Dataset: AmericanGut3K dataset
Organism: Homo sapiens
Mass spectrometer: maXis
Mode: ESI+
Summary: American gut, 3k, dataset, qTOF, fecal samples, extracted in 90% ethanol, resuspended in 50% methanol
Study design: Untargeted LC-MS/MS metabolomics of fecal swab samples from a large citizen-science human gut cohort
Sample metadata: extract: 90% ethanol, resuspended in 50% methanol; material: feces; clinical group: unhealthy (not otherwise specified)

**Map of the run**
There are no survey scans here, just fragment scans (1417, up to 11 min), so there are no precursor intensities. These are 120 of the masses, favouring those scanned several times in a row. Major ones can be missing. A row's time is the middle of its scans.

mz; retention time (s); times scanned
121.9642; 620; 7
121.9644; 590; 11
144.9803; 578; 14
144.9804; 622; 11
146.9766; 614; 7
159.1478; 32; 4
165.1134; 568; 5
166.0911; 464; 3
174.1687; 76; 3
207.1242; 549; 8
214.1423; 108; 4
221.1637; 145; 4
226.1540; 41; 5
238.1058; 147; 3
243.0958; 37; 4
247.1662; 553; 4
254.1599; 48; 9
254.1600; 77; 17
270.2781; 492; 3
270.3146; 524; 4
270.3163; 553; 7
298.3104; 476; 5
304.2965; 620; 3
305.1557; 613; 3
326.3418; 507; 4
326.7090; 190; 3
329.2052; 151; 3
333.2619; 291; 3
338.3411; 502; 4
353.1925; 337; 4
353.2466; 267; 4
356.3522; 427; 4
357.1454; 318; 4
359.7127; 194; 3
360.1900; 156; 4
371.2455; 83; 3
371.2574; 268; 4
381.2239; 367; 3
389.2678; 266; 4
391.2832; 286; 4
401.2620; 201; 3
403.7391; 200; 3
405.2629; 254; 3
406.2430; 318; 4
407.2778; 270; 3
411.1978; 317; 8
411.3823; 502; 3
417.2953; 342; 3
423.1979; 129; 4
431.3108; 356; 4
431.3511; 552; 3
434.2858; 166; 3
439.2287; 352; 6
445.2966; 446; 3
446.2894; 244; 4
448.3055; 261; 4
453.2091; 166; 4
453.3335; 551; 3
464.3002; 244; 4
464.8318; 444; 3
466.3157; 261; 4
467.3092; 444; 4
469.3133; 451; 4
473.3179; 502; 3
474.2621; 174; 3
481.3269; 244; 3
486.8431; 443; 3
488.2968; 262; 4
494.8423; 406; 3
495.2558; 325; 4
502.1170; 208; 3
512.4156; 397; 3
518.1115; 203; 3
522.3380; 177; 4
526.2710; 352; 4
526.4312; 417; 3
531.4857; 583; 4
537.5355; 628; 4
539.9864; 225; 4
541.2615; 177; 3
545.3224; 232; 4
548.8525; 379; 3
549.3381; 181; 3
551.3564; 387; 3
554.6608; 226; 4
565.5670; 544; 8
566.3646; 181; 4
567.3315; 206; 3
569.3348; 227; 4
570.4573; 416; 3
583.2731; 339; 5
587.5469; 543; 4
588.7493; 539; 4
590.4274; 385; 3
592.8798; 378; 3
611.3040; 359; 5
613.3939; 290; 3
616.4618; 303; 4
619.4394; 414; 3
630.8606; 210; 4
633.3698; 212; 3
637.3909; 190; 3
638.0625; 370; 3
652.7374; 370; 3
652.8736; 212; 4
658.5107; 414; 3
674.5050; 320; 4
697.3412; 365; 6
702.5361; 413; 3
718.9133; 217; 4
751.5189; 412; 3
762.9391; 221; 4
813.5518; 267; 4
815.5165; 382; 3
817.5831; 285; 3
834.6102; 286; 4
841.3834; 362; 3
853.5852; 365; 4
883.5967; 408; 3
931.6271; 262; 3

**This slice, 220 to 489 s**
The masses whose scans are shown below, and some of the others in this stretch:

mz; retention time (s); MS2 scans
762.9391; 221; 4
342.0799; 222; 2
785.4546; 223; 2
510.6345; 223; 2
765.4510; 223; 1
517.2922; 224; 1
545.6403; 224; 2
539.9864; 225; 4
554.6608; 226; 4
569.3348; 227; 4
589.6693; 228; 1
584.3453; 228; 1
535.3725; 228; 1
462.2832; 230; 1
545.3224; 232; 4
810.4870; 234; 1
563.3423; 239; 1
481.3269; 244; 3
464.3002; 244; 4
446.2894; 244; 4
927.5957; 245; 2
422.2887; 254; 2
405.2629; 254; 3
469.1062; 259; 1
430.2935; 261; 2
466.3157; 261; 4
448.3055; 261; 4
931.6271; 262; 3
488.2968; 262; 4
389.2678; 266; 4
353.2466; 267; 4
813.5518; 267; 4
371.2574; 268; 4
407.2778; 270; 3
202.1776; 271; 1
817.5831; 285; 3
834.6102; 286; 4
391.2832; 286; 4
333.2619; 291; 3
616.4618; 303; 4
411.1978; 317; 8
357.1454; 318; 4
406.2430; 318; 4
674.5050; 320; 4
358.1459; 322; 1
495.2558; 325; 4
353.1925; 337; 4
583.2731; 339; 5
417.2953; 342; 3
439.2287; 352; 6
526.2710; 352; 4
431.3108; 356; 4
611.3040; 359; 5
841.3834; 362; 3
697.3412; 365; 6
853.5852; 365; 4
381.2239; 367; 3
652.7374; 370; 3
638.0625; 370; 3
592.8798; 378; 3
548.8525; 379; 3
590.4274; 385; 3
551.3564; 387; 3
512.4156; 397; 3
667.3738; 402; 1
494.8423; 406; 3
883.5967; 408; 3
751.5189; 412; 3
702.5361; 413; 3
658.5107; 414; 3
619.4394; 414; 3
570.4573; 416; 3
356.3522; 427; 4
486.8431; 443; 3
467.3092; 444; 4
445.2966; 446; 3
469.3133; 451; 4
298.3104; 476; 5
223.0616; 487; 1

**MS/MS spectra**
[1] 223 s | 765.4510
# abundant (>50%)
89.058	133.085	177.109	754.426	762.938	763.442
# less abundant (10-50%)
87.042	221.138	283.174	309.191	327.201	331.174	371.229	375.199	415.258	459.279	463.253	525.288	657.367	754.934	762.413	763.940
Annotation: Fragments with one fitting formula: 89.058 C4H9O2+. No formula scored well. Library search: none.

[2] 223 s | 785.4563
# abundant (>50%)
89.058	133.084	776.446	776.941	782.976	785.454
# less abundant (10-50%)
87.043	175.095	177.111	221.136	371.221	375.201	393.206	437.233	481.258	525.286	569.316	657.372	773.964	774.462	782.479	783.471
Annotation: Fragments with one fitting formula: 87.043 C4H7O2+. No formula scored well. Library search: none.

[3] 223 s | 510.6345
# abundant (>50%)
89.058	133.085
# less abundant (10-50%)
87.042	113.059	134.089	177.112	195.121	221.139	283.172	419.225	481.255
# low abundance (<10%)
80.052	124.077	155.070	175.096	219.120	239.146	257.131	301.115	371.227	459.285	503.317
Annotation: Fragments with one fitting formula: 89.058 C4H9O2+. No formula scored well. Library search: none.

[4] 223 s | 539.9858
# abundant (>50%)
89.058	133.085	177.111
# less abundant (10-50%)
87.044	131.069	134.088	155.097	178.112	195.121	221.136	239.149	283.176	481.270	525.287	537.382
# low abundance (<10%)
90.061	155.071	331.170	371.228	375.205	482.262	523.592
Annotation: Fragments with one fitting formula: 155.071 C8H11O3+, 87.044 C4H7O2+. No formula scored well. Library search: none.

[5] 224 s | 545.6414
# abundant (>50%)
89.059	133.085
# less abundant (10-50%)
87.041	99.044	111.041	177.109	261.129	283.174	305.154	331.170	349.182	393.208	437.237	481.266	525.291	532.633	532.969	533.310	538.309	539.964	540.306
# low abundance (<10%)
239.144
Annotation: Fragments with one fitting formula: 99.044 C5H7O2+, 89.059 C4H9O2+. No formula scored well. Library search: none.

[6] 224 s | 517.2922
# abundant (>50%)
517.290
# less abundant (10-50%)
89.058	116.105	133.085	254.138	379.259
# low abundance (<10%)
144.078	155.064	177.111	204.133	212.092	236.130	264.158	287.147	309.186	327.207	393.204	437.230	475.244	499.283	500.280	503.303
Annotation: Neutral losses: C3H6 to 475.244. No formula scored well. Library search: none.

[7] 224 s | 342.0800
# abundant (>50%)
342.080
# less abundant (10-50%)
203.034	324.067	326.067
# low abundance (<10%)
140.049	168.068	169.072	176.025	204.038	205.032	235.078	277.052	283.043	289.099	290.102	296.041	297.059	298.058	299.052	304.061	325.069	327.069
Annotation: Likely alpha-Hydroxymidazolam, OCc1ncc2n1-c1ccc(Cl)cc1C(c1ccccc1F)=NC2 (C18H13ClFN3O, [M+H]+). (p = 0.88). Class: Benzodiazepines.
Peak formulas, by exact mass:
- 140.049 C10H6N+
- 283.043 C16H9ClFN2+ (C2H5NO lost)
- 289.099 C18H12FN3+•
- 297.059 C17H11ClFN2+ (CH3NO lost)
- 304.061 C18H11ClN3+
- 324.067 C18H12ClFN3+ (H2O lost)
- 342.080 C18H14ClFN3O+ precursor
Chance of each structure for C18H13ClFN3O [M+H]+:
- alpha-Hydroxymidazolam, OCc1ncc2n1-c1ccc(Cl)cc1C(c1ccccc1F)=NC2: 88%
- other: 12%

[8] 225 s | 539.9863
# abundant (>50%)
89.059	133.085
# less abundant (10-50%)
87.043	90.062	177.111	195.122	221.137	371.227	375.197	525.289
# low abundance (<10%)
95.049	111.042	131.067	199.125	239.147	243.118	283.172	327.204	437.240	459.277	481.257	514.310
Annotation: Fragments with one fitting formula: 89.059 C4H9O2+, 87.043 C4H7O2+. No formula scored well. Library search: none.

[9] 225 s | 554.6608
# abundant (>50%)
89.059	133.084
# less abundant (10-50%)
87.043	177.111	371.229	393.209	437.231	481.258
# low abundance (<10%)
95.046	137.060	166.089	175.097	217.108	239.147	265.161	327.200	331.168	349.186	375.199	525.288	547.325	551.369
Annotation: Fragments with one fitting formula: 89.059 C4H9O2+, 87.043 C4H7O2+. No formula scored well. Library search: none.

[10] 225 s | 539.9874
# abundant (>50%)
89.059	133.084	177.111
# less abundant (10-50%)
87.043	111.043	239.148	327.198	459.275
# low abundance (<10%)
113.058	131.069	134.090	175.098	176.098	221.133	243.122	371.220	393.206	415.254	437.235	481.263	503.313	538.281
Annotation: Fragments with one fitting formula: 89.059 C4H9O2+, 87.043 C4H7O2+. No formula scored well. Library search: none.

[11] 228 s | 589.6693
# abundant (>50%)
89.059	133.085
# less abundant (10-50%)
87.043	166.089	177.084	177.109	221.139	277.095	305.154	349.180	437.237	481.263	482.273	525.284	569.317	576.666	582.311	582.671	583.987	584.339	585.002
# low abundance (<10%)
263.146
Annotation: Fragments with one fitting formula: 89.059 C4H9O2+, 87.043 C4H7O2+. No formula scored well. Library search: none.

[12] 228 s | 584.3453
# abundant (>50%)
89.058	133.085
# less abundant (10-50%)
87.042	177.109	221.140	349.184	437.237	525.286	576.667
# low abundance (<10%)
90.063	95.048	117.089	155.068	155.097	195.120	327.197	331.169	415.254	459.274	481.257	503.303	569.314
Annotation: Ion formula probably C30H50NO10+. This spectrum alone may not be enough to confirm it. (p = 0.68).
Peak formulas, by exact mass:
- 89.058 C4H9O2+
- 133.085 C6H13O3+
- 221.140 C13H19NO2+•
- 349.184 C16H29O8+
- 415.254 C18H39O10+
- 437.237 C20H37O10+
- 459.274 C27H39O6+
- 481.257 C29H37O6+
Chance of each structure for C30H46O10 [M+NH4]+:
- C=C1C2CCC3C4(C)CC(OC5OC(COC(=O)CC(C)C)C(O)C(O)C5O)CC(C(=O)O)C4CCC3(C2)C1O: 19%
- C=C1C2CCC3C4(C)CC(OC5OC(CO)C(O)C(O)C5OC(=O)CC(C)C)CC(C(=O)O)C4CCC3(C2)C1O: 19%
- other: 62%

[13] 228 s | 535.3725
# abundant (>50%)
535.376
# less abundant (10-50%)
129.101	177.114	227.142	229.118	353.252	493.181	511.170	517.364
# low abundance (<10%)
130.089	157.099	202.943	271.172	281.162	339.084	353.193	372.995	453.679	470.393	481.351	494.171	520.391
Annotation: Ion formula probably C30H51N2O6+. This scan alone may not settle the call.

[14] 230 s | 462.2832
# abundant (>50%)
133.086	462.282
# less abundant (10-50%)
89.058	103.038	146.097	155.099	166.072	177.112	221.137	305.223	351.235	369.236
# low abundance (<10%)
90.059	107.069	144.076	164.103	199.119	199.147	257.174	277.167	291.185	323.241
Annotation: Ion formula probably C26H40NO6+. This scan alone may not settle the call. (p = 0.75).
Peak formulas, by exact mass:
- 103.038 C4H7O3+
- 107.069 C4H11O3+
- 146.097 C10H12N+
- 199.147 C15H19+
- 257.174 C14H25O4+
- 277.167 C16H23NO3+•
- 323.241 C16H35O6+
- 462.282 C26H40NO6+ precursor

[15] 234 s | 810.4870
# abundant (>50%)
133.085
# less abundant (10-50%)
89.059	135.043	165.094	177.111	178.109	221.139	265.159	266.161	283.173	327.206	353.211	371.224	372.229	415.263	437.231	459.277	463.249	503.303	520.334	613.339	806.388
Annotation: Fragments with one fitting formula: 89.059 C4H9O2+. No formula scored well. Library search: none.

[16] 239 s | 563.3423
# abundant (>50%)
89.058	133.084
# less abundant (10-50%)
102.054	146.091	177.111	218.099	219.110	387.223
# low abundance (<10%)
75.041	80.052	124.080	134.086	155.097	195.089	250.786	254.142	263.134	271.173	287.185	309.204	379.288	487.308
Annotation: Fragments with one fitting formula: 146.091 C5H12N3O2+, 102.054 C4H8NO2+. No formula scored well. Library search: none.

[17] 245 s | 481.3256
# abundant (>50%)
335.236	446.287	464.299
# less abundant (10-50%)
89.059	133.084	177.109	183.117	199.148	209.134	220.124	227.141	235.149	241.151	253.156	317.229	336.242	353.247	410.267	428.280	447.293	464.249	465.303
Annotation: Tentatively 7-oxo-glycodeoxycholate, CC(CCC(=O)NCC(=O)O)C1CCC2C3C(=O)CC4CC(O)CCC4(C)C3CC(O)C12C (C26H41NO6, [M+NH4]+). (p = 0.55). Class: Steroids and steroid derivatives.
Peak formulas, by exact mass:
- 183.117 C14H15+
- 199.148 C15H19+
- 220.124 C17H16+•
- 235.149 C18H19+
- 335.236 C24H31O+
- 353.247 C24H33O2+
- 410.267 C26H36NO3+
- 428.280 C26H38NO4+ (2 H2O + NH3 lost)
- 446.287 C26H40NO5+ (H2O + NH3 lost)
- 464.299 C26H42NO6+ (NH3 lost)
Chance of each structure for C26H41NO6 [M+NH4]+:
- 7-oxo-glycodeoxycholate, CC(CCC(=O)NCC(=O)O)C1CCC2C3C(=O)CC4CC(O)CCC4(C)C3CC(O)C12C: 55%
- other: 45%

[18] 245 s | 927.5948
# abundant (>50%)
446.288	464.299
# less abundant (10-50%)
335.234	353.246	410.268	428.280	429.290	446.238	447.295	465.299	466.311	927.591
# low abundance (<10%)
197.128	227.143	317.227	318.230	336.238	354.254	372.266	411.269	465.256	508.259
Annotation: Appears at about the same time as scan 17, and the two masses fit one molecule, C26H41NO6, as [M+NH4]+ there and [2M+H]+ here. So this ion is probably C52H83N2O12+.
Peak formulas, by exact mass:
- 197.128 C10H17N2O2+
- 227.143 C16H19O+
- 317.227 C24H29+
- 353.246 C24H33O2+
- 372.266 C27H34N+
- 410.268 C26H36NO3+
- 428.280 C26H38NO4+
- 429.290 C29H37N2O+
- 446.238 C21H36NO9+
- 446.288 C26H40NO5+
- 447.295 C23H43O8+
- 464.299 C26H42NO6+
- 466.311 C33H40NO+
- 927.591 C52H83N2O12+ precursor

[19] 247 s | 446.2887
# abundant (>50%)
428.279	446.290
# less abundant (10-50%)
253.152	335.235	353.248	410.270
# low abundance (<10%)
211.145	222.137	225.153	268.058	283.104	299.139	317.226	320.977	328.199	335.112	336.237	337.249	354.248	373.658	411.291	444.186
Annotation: Comes out with scan 17, and together they fit one molecule, C26H41NO6, as [M+NH4]+ there and [M+H-H2O]+ here. The ion is then C26H40NO5+.
Peak formulas, by exact mass:
- 317.226 C24H29+
- 335.235 C24H31O+
- 353.248 C24H33O2+ (C2H7NO3 lost)
- 410.270 C26H36NO3+ (2 H2O lost)
- 428.279 C26H38NO4+ (H2O lost)
- 446.290 C26H40NO5+ precursor

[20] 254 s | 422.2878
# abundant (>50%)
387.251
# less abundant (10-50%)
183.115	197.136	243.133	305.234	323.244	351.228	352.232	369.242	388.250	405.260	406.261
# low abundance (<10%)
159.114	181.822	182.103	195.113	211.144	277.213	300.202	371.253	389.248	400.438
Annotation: The ion is C24H40NO5+. This scan alone may not settle the call.

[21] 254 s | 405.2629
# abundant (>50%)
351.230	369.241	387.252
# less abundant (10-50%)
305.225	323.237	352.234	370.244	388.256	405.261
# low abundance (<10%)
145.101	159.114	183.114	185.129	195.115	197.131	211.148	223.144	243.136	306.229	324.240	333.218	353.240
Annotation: Neutral formula C24H36O5 ([M+H]+); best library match 3a-7,12-diketo-cholanic-acid, SMILES C12CC(=O)C3C(CC(=O)C4(C)C(C(C)CCC(=O)O)CCC34)C1(C)CCC(O)C2.
Peak formulas, by exact mass:
- 195.115 C15H15+
- 197.131 C15H17+
- 211.148 C16H19+
- 243.136 C16H19O2+
- 305.225 C23H29+
- 323.237 C23H31O+
- 351.230 C24H31O2+ (3 H2O lost)
- 369.241 C24H33O3+ (2 H2O lost)
- 387.252 C24H35O4+ (H2O lost)
- 405.261 C24H37O5+ precursor

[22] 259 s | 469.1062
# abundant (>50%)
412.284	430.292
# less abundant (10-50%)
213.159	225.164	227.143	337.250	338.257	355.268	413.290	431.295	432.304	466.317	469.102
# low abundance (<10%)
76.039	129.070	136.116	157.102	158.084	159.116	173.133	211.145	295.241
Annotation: Fragments with one fitting formula: 173.133 C13H17+, 157.102 C12H13+, 129.070 C10H9+, 76.039 C2H6NO2+. No formula scored well. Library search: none.

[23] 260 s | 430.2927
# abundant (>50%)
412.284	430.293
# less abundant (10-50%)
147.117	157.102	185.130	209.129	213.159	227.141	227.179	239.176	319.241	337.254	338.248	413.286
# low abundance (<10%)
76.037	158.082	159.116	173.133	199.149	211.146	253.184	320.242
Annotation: The ion is C26H40NO4+. This scan alone may not settle the call. (p = 0.94).
Peak formulas, by exact mass:
- 147.117 C11H15+
- 159.116 C12H15+
- 173.133 C13H17+
- 199.149 C15H19+
- 211.146 C16H19+
- 227.179 C17H23+
- 319.241 C24H31+
- 338.248 C23H32NO+ (C3H8O3 lost)
- 412.284 C26H38NO3+ (H2O lost)
- 430.293 C26H40NO4+ precursor

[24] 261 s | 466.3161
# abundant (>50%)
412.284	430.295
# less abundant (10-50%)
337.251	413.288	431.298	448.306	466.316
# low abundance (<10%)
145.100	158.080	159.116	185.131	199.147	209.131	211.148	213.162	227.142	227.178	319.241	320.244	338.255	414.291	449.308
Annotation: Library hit: glycocholic acid; C26H43NO6; [M+H]+; CC(CCC(=O)NCC(=O)O)C1CCC2C3C(O)CC4CC(O)CCC4(C)C3CC(O)C12C. Compound class: Steroids and steroid derivatives.
Peak formulas, by exact mass:
- 158.080 C7H12NO3+ from *C(C)CCC(=O)NCC(=O)O
- 159.116 C12H15+
- 185.131 C14H17+
- 199.147 C15H19+
- 209.131 C16H17+
- 211.148 C16H19+
- 213.162 C16H21+
- 227.142 C16H19O+
- 227.178 C17H23+
- 319.241 C24H31+
- 337.251 C24H33O+
- 412.284 C26H38NO3+ (3 H2O lost)
- 430.295 C26H40NO4+ (2 H2O lost)
- 448.306 C26H42NO5+ (H2O lost)
- 466.316 C26H44NO6+ precursor

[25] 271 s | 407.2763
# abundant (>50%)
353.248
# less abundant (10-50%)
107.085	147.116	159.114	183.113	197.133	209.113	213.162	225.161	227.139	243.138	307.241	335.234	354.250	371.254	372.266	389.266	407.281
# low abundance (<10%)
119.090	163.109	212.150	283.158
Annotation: Ion C24H39O5+, likely [M+H]+ of C24H38O5; structure open. This scan alone may not settle the call. (p = 0.74).
Peak formulas, by exact mass:
- 107.085 C8H11+
- 147.116 C11H15+
- 197.133 C15H17+
- 307.241 C23H31+
- 335.234 C24H31O+
- 353.248 C24H33O2+ (3 H2O lost)
- 372.266 C24H36O3+•
- 389.266 C24H37O4+ (H2O lost)
- 407.281 C24H39O5+ precursor
Chance of each structure for C24H38O5 [M+H]+:
- 3-alpha-7-beta-12-keto, CC(CCC(=O)O)C1CCC2C3C(O)CC4CC(O)CCC4(C)C3CC(=O)C12C: 28%
- 3alpha,6beta,7beta-Trihydroxy-5beta-chol-22-en-24-oic Acid, CC(C=CC(=O)O)C1CCC2C3C(O)C(O)C4CC(O)CCC4(C)C3CCC12C: 4%
- CC(CCC(=O)O)C1CCC2C3CC(O)C4CC(O)CCC4(C)C3CC(=O)C12C: 3%
- CC(CCC(=O)O)C1CCC2C3C(O)CC4CC(O)CCC4(C)C3C(=O)CC12C: 3%
- other: 62%

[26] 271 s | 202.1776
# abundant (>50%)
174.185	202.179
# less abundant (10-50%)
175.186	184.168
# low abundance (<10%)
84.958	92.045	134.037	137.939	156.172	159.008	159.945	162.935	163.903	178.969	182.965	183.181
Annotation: Neutral losses: H2O to 184.168. No formula scored well. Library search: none.

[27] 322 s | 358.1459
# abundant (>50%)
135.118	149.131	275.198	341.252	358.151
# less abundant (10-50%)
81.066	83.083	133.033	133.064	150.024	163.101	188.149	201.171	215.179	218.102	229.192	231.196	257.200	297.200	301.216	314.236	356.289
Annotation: No formula scored well. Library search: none.

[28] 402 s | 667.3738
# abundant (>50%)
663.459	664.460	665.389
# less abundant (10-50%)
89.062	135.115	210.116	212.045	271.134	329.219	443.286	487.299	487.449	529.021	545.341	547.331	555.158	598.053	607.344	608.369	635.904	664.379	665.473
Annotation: No formula scored well. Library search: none.

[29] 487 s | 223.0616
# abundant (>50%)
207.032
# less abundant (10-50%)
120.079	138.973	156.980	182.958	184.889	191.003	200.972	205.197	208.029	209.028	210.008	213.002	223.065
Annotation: Probably not a sample metabolite as such: iron adduct ion, FeC7H19O4+. This scan alone may not settle the call. (p = 0.75)

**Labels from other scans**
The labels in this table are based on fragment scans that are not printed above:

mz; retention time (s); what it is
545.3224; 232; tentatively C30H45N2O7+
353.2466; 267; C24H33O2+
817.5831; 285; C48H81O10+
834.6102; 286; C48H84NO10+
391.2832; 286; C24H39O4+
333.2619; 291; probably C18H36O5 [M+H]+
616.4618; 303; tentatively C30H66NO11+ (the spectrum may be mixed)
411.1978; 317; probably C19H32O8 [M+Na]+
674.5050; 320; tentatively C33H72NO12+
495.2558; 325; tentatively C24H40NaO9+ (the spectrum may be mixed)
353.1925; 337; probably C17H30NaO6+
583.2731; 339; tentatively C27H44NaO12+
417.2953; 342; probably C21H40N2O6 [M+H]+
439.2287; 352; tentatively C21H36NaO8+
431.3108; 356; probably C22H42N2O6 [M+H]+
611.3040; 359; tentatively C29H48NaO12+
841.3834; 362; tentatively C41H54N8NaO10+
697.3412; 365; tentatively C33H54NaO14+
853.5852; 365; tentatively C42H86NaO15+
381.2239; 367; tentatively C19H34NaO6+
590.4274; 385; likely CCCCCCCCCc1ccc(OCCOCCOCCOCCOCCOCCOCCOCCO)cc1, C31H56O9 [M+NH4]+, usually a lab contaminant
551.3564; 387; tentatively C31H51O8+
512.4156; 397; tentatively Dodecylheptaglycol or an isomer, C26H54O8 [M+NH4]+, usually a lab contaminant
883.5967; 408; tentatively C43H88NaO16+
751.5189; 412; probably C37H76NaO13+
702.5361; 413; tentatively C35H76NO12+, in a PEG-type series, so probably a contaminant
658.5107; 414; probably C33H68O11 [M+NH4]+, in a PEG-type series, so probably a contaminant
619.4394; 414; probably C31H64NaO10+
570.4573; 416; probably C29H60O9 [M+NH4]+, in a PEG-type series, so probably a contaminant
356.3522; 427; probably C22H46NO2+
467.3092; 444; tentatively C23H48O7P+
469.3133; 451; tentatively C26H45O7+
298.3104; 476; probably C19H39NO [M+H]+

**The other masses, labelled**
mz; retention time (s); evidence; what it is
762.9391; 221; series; likely an ethoxylated polymer, one of a series 44.026 Da apart in neutral mass
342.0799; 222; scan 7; likely alpha-Hydroxymidazolam, C18H13ClFN3O [M+H]+
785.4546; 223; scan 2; no label
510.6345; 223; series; likely an ethoxylated polymer, one of a series 44.026 Da apart in neutral mass
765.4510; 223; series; likely an ethoxylated polymer, one of a series 44.026 Da apart in neutral mass
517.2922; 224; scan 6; no label
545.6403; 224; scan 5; no label
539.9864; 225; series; likely an ethoxylated polymer, one of a series 44.026 Da apart in neutral mass
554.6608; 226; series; likely an ethoxylated polymer, one of a series 44.026 Da apart in neutral mass
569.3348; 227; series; likely an ethoxylated polymer, one of a series 44.026 Da apart in neutral mass
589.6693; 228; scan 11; no label
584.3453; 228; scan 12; tentatively C30H50NO10+
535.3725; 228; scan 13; tentatively C30H51N2O6+
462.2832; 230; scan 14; tentatively C26H40NO6+
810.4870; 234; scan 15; no label
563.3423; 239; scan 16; no label
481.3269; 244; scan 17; tentatively 7-oxo-glycodeoxycholate, C26H41NO6 [M+NH4]+
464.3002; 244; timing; probably [M+H]+ of the molecule that gives 481.3269 (tentatively 7-oxo-glycodeoxycholate)
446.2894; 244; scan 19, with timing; probably [M+H-H2O]+ of the molecule that gives 481.3269 (tentatively 7-oxo-glycodeoxycholate)
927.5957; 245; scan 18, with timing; probably [2M+H]+ of the molecule that gives 481.3269 (tentatively 7-oxo-glycodeoxycholate)
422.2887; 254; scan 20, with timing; probably [M+NH4]+ of the molecule that gives 405.2629 (putatively 3a-7,12-diketo-cholanic-acid)
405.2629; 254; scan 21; putatively 3a-7,12-diketo-cholanic-acid, C24H36O5 [M+H]+
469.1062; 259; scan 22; no label
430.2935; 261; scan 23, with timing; probably [M+H-2H2O]+ of the molecule that gives 466.3157 (putatively glycocholic acid)
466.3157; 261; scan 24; putatively glycocholic acid, C26H43NO6 [M+H]+
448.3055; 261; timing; probably [M+H-H2O]+ of the molecule that gives 466.3157 (putatively glycocholic acid)
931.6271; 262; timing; probably [2M+H]+ of the molecule that gives 466.3157 (putatively glycocholic acid)
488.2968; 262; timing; probably [M+Na]+ of the molecule that gives 466.3157 (putatively glycocholic acid)
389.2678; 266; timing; probably [M+H-H2O]+ of the molecule that gives 407.2778 (C24H38O5)
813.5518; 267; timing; probably [2M+H]+ of the molecule that gives 407.2778 (C24H38O5)
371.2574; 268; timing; probably [M+H-2H2O]+ of the molecule that gives 407.2778 (C24H38O5)
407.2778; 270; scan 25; probably C24H38O5 [M+H]+
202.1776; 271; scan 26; no label
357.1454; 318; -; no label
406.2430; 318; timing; probably [M+NH4]+ of the molecule that gives 411.1978 (C19H32O8)
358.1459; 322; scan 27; no label
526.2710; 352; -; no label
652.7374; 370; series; likely an ethoxylated polymer, one of a series 44.026 Da apart in neutral mass
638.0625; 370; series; likely an ethoxylated polymer, one of a series 44.026 Da apart in neutral mass
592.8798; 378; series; likely an ethoxylated polymer, one of a series 44.026 Da apart in neutral mass
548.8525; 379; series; likely an ethoxylated polymer, one of a series 44.026 Da apart in neutral mass
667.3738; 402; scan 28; no label
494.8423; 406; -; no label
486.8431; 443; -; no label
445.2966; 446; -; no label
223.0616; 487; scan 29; probably an iron adduct ion

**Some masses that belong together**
- At 244 s, 4 masses probably come from one molecule, tentatively 7-oxo-glycodeoxycholate (C26H41NO6): 481.3269 [M+NH4]+, 464.3002 [M+H]+, 446.2894 [M+H-H2O]+ and 927.5957 [2M+H]+.
- At 254 s, 2 masses probably come from one molecule, putatively 3a-7,12-diketo-cholanic-acid (C24H36O5): 405.2629 [M+H]+ and 422.2887 [M+NH4]+.
- At 261 s, 5 masses probably come from one molecule, putatively glycocholic acid (C26H43NO6): 466.3157 [M+H]+, 488.2968 [M+Na]+, 448.3055 [M+H-H2O]+, 430.2935 [M+H-2H2O]+ and 931.6271 [2M+H]+.
- At 270 s, 4 masses probably come from one molecule, C24H38O5: 407.2778 [M+H]+, 389.2678 [M+H-H2O]+, 371.2574 [M+H-2H2O]+ and 813.5518 [2M+H]+.
- At 317 s, 2 masses probably come from one molecule, C19H32O8: 411.1978 [M+Na]+ and 406.2430 [M+NH4]+.